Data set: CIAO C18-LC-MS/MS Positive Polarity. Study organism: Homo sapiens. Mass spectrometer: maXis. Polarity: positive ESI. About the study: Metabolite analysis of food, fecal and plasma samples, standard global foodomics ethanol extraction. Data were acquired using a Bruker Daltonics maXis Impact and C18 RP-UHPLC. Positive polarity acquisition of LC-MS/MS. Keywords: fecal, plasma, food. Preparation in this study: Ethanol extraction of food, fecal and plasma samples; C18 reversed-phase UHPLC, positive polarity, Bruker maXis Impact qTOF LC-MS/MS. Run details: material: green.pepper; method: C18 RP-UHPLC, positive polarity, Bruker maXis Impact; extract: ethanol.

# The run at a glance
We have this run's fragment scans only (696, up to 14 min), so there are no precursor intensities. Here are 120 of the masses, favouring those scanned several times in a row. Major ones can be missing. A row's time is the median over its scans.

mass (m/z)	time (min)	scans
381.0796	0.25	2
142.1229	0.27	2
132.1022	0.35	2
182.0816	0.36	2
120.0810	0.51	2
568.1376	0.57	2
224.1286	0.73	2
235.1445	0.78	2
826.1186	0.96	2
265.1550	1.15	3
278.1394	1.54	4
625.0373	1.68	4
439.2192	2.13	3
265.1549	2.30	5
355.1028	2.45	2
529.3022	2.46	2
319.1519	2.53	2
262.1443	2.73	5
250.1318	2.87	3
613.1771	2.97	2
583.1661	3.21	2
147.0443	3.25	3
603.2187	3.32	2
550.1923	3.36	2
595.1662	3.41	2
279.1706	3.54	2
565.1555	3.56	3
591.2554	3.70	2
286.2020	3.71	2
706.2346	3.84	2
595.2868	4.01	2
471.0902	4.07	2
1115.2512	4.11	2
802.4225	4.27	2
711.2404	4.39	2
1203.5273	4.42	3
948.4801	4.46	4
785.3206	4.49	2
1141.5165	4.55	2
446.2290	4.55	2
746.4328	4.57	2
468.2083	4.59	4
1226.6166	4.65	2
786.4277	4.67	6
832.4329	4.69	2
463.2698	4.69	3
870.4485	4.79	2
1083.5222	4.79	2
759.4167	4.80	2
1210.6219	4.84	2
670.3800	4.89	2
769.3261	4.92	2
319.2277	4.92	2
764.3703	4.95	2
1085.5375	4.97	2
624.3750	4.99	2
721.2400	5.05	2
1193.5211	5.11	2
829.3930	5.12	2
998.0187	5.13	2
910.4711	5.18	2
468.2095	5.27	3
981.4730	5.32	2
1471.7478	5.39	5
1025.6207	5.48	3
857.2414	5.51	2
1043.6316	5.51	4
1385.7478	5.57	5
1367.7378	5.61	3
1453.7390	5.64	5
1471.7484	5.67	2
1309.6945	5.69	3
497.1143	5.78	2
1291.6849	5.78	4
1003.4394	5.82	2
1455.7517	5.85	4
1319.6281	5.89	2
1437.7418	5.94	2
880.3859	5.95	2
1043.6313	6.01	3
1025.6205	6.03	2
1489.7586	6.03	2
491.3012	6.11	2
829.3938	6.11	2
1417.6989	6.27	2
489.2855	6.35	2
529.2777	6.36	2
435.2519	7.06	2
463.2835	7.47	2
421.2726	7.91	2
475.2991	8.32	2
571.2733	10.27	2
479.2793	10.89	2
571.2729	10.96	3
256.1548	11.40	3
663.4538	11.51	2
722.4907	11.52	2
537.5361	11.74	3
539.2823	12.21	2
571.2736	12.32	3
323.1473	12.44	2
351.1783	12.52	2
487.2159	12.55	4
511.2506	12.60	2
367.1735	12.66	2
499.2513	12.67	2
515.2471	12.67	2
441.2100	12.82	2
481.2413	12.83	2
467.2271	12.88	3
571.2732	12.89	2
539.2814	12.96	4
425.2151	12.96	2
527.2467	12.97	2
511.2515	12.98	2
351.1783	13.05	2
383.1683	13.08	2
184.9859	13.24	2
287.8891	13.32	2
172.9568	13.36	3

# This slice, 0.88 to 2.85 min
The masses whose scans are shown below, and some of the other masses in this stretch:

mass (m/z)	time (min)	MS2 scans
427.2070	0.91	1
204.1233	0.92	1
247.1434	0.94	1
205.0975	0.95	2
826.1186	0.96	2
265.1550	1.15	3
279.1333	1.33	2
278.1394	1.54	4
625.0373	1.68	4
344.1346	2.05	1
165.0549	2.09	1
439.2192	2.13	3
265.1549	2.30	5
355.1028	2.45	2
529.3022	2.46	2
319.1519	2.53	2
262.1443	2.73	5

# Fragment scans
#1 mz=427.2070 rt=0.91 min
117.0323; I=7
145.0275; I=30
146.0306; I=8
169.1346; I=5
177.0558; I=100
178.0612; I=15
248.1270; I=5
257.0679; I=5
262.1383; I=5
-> Not annotated.

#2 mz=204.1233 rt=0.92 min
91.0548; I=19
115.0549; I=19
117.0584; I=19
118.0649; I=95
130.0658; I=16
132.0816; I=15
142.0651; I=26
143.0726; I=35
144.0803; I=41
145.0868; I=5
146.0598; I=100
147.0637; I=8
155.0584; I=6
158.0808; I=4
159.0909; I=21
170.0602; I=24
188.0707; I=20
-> Best ion formula, uncertain: C9H18NO4+. This spectrum alone may not be enough to confirm it. Some main peaks are unassigned, so the spectrum may be mixed.

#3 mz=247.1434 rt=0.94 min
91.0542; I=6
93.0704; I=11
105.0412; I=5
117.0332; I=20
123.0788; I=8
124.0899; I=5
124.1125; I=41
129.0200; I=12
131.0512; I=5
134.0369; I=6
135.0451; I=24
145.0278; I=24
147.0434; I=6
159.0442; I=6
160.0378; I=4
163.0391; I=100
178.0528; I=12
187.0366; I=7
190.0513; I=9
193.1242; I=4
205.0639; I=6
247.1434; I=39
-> Small ions: 124.1125 C8H14N+, 93.0704 C7H9+, 91.0542 C7H7+.

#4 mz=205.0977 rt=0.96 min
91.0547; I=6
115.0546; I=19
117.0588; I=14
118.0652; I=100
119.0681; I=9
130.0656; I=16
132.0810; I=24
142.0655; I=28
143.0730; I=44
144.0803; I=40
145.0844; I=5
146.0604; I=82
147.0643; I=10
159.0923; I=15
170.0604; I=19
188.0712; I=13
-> Neutral formula C11H12N2O2 ([M+H]+); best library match Tryptophan, SMILES NC(Cc1c[nH]c2ccccc12)C(=O)O. (Organoheterocyclic compounds / Indoles and derivatives).
Peaks:
  188.0712 = C11H10NO2+ loss of NH3
  170.0604 = C11H8NO+ loss of H2O + NH3
  159.0923 = C10H11N2+ tryptophan immonium
  146.0604 = C9H8NO+ loss of C2H5NO
  144.0803 = C10H10N+ loss of CH3NO2
  143.0730 = C10H9N+•
  142.0655 = C10H8N+ loss of CH5NO2
  132.0810 = C9H10N+ (piece *Cc1c[nH]c2ccccc12)
  130.0656 = C9H8N+ indolylmethyl (quinolinium)
  118.0652 = C8H8N+ (piece *c1c[nH]c2ccccc12)
  115.0546 = C9H7+ loss of C2H6N2O2
  91.0547 = C7H7+

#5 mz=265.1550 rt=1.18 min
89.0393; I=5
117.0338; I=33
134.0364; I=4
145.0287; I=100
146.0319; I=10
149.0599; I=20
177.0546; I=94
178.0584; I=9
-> [M+H]+, C14H20N2O3, O(C)c1cc(C=CC(=O)NCCCCN)ccc1O, Feruloylputrescine [level 2] Regioisomers cannot be ruled out by MS2.
Peaks:
  177.0546 = C10H9O3+ feruloyl acylium
  149.0599 = C9H9O2+ (piece *C=Cc1ccc(O)c(OC)c1)
  145.0287 = C9H5O2+
  117.0338 = C8H5O+
  89.0393 = C7H5+

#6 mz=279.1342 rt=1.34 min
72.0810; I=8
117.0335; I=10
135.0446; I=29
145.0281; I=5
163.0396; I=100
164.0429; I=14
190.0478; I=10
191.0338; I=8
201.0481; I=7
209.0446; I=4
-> Formula candidates: C14H19N2O4+, score 0.89. Top candidate: [M+H]+ of C14H18N2O4. Assuming C14H19N2O4+: assigned product ions: 191.0338 C10H7O4+, 163.0396 C9H7O3+, 145.0281 C9H5O2+, 135.0446 C8H7O2+, 117.0335 C8H5O+, 72.0810 C4H10N+.

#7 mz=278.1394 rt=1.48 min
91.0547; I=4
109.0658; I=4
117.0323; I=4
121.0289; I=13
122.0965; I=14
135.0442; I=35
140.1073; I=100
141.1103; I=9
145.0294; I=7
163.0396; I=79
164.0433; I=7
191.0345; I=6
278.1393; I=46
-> Formula candidates: C15H20NO4+, score 0.77. Assuming C15H20NO4+: assigned product ions: 191.0345 C10H7O4+, 163.0396 C9H7O3+, 145.0294 C9H5O2+, 135.0442 C8H7O2+, 121.0289 C7H5O2+, 109.0658 C7H9O+, 91.0547 C7H7+.

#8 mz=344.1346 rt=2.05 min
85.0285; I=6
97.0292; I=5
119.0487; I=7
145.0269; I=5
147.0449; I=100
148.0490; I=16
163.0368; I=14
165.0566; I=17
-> [M+NH4]+ of C15H18O8; a weak lead is Coumaroyl Hexoside, O=C(C=Cc1ccc(O)cc1)OC1OC(CO)C(O)C(O)C1O or something close to it. (p = 0.56). Likely class: Cinnamic acids and derivatives.
Peaks:
  147.0449 = C9H7O2+
  119.0487 = C8H7O+
  97.0292 = C5H5O2+
  85.0285 = C4H5O2+

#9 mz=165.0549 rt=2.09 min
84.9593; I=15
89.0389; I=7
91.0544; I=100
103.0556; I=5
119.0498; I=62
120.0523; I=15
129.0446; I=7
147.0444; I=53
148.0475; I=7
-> Ion formula C9H9O3+; adduct and structure open. (p = 1.00). Likely class: Cinnamic acids and derivatives.
Peaks:
  147.0444 = C9H7O2+ loss of H2O
  119.0498 = C8H7O+ loss of CH2O2
  91.0544 = C7H7+ loss of C2H2O3
  89.0389 = C7H5+ loss of C2H4O3

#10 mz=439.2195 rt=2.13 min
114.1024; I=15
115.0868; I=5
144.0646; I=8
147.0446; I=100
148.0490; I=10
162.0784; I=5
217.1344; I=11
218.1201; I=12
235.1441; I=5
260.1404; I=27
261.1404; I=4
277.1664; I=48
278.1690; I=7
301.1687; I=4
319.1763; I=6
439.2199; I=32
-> Likely formula C20H30N4O7 ([M+H]+, ion C20H31N4O7+). (p = 0.99). Likely class: Cinnamic acids and derivatives.
Peaks:
  439.2199 = C20H31N4O7+ precursor
  277.1664 = C14H21N4O2+
  261.1404 = C18H17N2+
  260.1404 = C14H18N3O2+
  235.1441 = C13H19N2O2+
  217.1344 = C13H17N2O+
  147.0446 = C9H7O2+
  115.0868 = C5H11N2O+
  114.1024 = C5H12N3+
Structure candidates for C20H30N4O7 [M+H]+, most likely first:
  N=C(NCCCCNC(=O)C=Cc1ccc(O)cc1)NC1OC(CO)C(O)C(O)C1O (in silico) (15%)
  something else (85%)

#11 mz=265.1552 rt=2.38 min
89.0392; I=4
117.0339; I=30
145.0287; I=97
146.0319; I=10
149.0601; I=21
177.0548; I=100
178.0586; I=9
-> Level 2: Feruloylputrescine | C14H20N2O3 | [M+H]+ | COc1cc(C=CC(=O)NCCCCN)ccc1O. (Phenylpropanoids and polyketides > Cinnamic acids and derivatives).
Peaks:
  177.0548 = C10H9O3+ feruloyl acylium
  149.0601 = C9H9O2+ (piece *C=Cc1ccc(O)c(OC)c1)
  145.0287 = C9H5O2+
  117.0339 = C8H5O+
  89.0392 = C7H5+

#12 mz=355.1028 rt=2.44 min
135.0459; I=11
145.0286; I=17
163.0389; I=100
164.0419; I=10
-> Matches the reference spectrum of Chlorogenic Acid. Formula C16H18O9, ion [M+H]+, structure O=C(C=Cc1ccc(O)c(O)c1)OC1CC(O)(C(=O)O)CC(O)C1O. Ambiguous: Cryptochlorogenic acid (O=C(C=Cc1ccc(O)c(O)c1)OC1C(O)CC(O)(C(=O)O)CC1O) fits too. Compound class: Organic oxygen compounds / Organooxygen compounds.
Peaks:
  163.0389 = C9H7O3+
  145.0286 = C9H5O2+

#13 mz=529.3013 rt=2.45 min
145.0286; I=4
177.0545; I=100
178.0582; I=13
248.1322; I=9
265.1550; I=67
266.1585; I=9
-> Ion formula C28H41N4O6+; adduct and structure open. (p = 0.99). Likely class: Cinnamic acids and derivatives.
Peaks:
  265.1550 = C14H21N2O3+
  177.0545 = C10H9O3+
  145.0286 = C9H5O2+

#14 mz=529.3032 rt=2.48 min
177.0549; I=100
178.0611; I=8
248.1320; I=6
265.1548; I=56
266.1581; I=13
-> Ion formula C28H41N4O6+; adduct and structure open. (p = 0.99). Likely class: Cinnamic acids and derivatives.
Peaks:
  265.1548 = C14H21N2O3+
  177.0549 = C10H9O3+

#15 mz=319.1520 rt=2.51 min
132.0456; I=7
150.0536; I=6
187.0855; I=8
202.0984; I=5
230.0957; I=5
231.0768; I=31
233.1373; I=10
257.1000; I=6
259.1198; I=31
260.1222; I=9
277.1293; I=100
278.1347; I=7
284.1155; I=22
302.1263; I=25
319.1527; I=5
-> Best ion formula, uncertain: C14H19N6O3+. (p = 0.77).
Peaks:
  319.1527 = C14H19N6O3+ precursor
  302.1263 = C14H16N5O3+ loss of NH3
  284.1155 = C14H14N5O2+ loss of H2O + NH3
  277.1293 = C13H17N4O3+ loss of CH2N2
  259.1198 = C13H15N4O2+ loss of CH4N2O
  231.0768 = C12H11N2O3+ loss of C2H8N4
  202.0984 = C11H12N3O+
  132.0456 = C8H6NO+

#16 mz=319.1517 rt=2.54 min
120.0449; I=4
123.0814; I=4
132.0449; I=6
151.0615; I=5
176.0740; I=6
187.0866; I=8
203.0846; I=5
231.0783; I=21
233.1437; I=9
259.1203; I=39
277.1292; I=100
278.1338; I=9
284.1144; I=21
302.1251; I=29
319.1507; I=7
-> Best ion formula, uncertain: C14H19N6O3+. (p = 0.77).
Peaks:
  319.1507 = C14H19N6O3+ precursor
  302.1251 = C14H16N5O3+ loss of NH3
  284.1144 = C14H14N5O2+ loss of H2O + NH3
  277.1292 = C13H17N4O3+ loss of CH2N2
  259.1203 = C13H15N4O2+ loss of CH4N2O
  187.0866 = C11H11N2O+
  151.0615 = C6H7N4O+
  132.0449 = C8H6NO+
  123.0814 = C8H11O+
  120.0449 = C7H6NO+

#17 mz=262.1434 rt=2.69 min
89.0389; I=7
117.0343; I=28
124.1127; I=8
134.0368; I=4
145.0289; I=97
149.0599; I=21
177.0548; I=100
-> Ion formula C15H20NO3+; adduct and structure open. (p = 1.00).
Peaks:
  177.0548 = C10H9O3+ loss of C5H11N
  149.0599 = C9H9O2+
  145.0289 = C9H5O2+
  124.1127 = C8H14N+
  117.0343 = C8H5O+
  89.0389 = C7H5+

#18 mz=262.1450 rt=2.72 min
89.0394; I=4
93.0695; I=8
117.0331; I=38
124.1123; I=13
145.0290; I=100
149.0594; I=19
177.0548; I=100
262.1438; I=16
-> Tentatively COc1cc(C=CC(=O)N2CCCCC2)ccc1O (C15H19NO3, [M+H]+). (p = 0.69).
Peaks:
  262.1438 = C15H20NO3+ precursor
  177.0548 = C10H9O3+ loss of C5H11N
  149.0594 = C9H9O2+
  145.0290 = C9H5O2+
  124.1123 = C8H14N+
  117.0331 = C8H5O+
  93.0695 = C7H9+
  89.0394 = C7H5+
Structure candidates for C15H19NO3 [M+H]+, most likely first:
  COc1cc(C=CC(=O)N2CCCCC2)ccc1O (69%)
  something else (31%)

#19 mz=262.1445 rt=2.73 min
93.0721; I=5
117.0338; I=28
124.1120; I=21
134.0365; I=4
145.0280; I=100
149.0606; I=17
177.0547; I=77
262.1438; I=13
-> Tentatively COc1cc(C=CC(=O)N2CCCCC2)ccc1O (C15H19NO3, [M+H]+). (p = 0.69). Likely class: Cinnamic acids and derivatives.
Peaks:
  262.1438 = C15H20NO3+ precursor
  177.0547 = C10H9O3+ loss of C5H11N
  149.0606 = C9H9O2+
  145.0280 = C9H5O2+
  124.1120 = C8H14N+
  117.0338 = C8H5O+
Structure candidates for C15H19NO3 [M+H]+, most likely first:
  COc1cc(C=CC(=O)N2CCCCC2)ccc1O (69%)
  something else (31%)

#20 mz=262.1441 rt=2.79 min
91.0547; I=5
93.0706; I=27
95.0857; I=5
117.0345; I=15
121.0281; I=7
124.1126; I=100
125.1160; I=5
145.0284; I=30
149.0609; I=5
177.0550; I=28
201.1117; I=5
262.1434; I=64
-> Ion formula C15H20NO3+; adduct and structure open. (p = 1.00).
Peaks:
  262.1434 = C15H20NO3+ precursor
  177.0550 = C10H9O3+ loss of C5H11N
  149.0609 = C9H9O2+
  145.0284 = C9H5O2+
  124.1126 = C8H14N+
  121.0281 = C7H5O2+
  117.0345 = C8H5O+
  95.0857 = C7H11+
  93.0706 = C7H9+
  91.0547 = C7H7+

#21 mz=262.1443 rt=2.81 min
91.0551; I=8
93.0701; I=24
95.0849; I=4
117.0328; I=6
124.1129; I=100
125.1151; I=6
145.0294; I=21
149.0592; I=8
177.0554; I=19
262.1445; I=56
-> Ion formula C15H20NO3+; adduct and structure open. (p = 1.00).
Peaks:
  262.1445 = C15H20NO3+ precursor
  177.0554 = C10H9O3+ loss of C5H11N
  149.0592 = C9H9O2+
  145.0294 = C9H5O2+
  124.1129 = C8H14N+
  117.0328 = C8H5O+
  95.0849 = C7H11+
  93.0701 = C7H9+
  91.0551 = C7H7+

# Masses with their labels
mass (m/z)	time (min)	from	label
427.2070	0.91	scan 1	unassigned
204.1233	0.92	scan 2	tentatively C9H18NO4+ (the spectrum may be mixed)
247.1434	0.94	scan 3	unassigned
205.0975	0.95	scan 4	putatively Tryptophan, C11H12N2O2 [M+H]+
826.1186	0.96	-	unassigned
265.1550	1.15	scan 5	putatively Feruloylputrescine, C14H20N2O3 [M+H]+
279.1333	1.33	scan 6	unassigned
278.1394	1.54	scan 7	unassigned
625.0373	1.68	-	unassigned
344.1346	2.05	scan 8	tentatively Coumaroyl Hexoside or an isomer, C15H18O8 [M+NH4]+
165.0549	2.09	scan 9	C9H9O3+
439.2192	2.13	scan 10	probably C20H30N4O7 [M+H]+
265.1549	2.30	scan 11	putatively Feruloylputrescine, C14H20N2O3 [M+H]+
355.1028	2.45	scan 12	putatively Chlorogenic Acid or an isomer, C16H18O9 [M+H]+
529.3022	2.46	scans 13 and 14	C28H41N4O6+
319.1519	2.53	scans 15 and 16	tentatively C14H19N6O3+
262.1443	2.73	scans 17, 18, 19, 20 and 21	tentatively COc1cc(C=CC(=O)N2CCCCC2)ccc1O, C15H19NO3 [M+H]+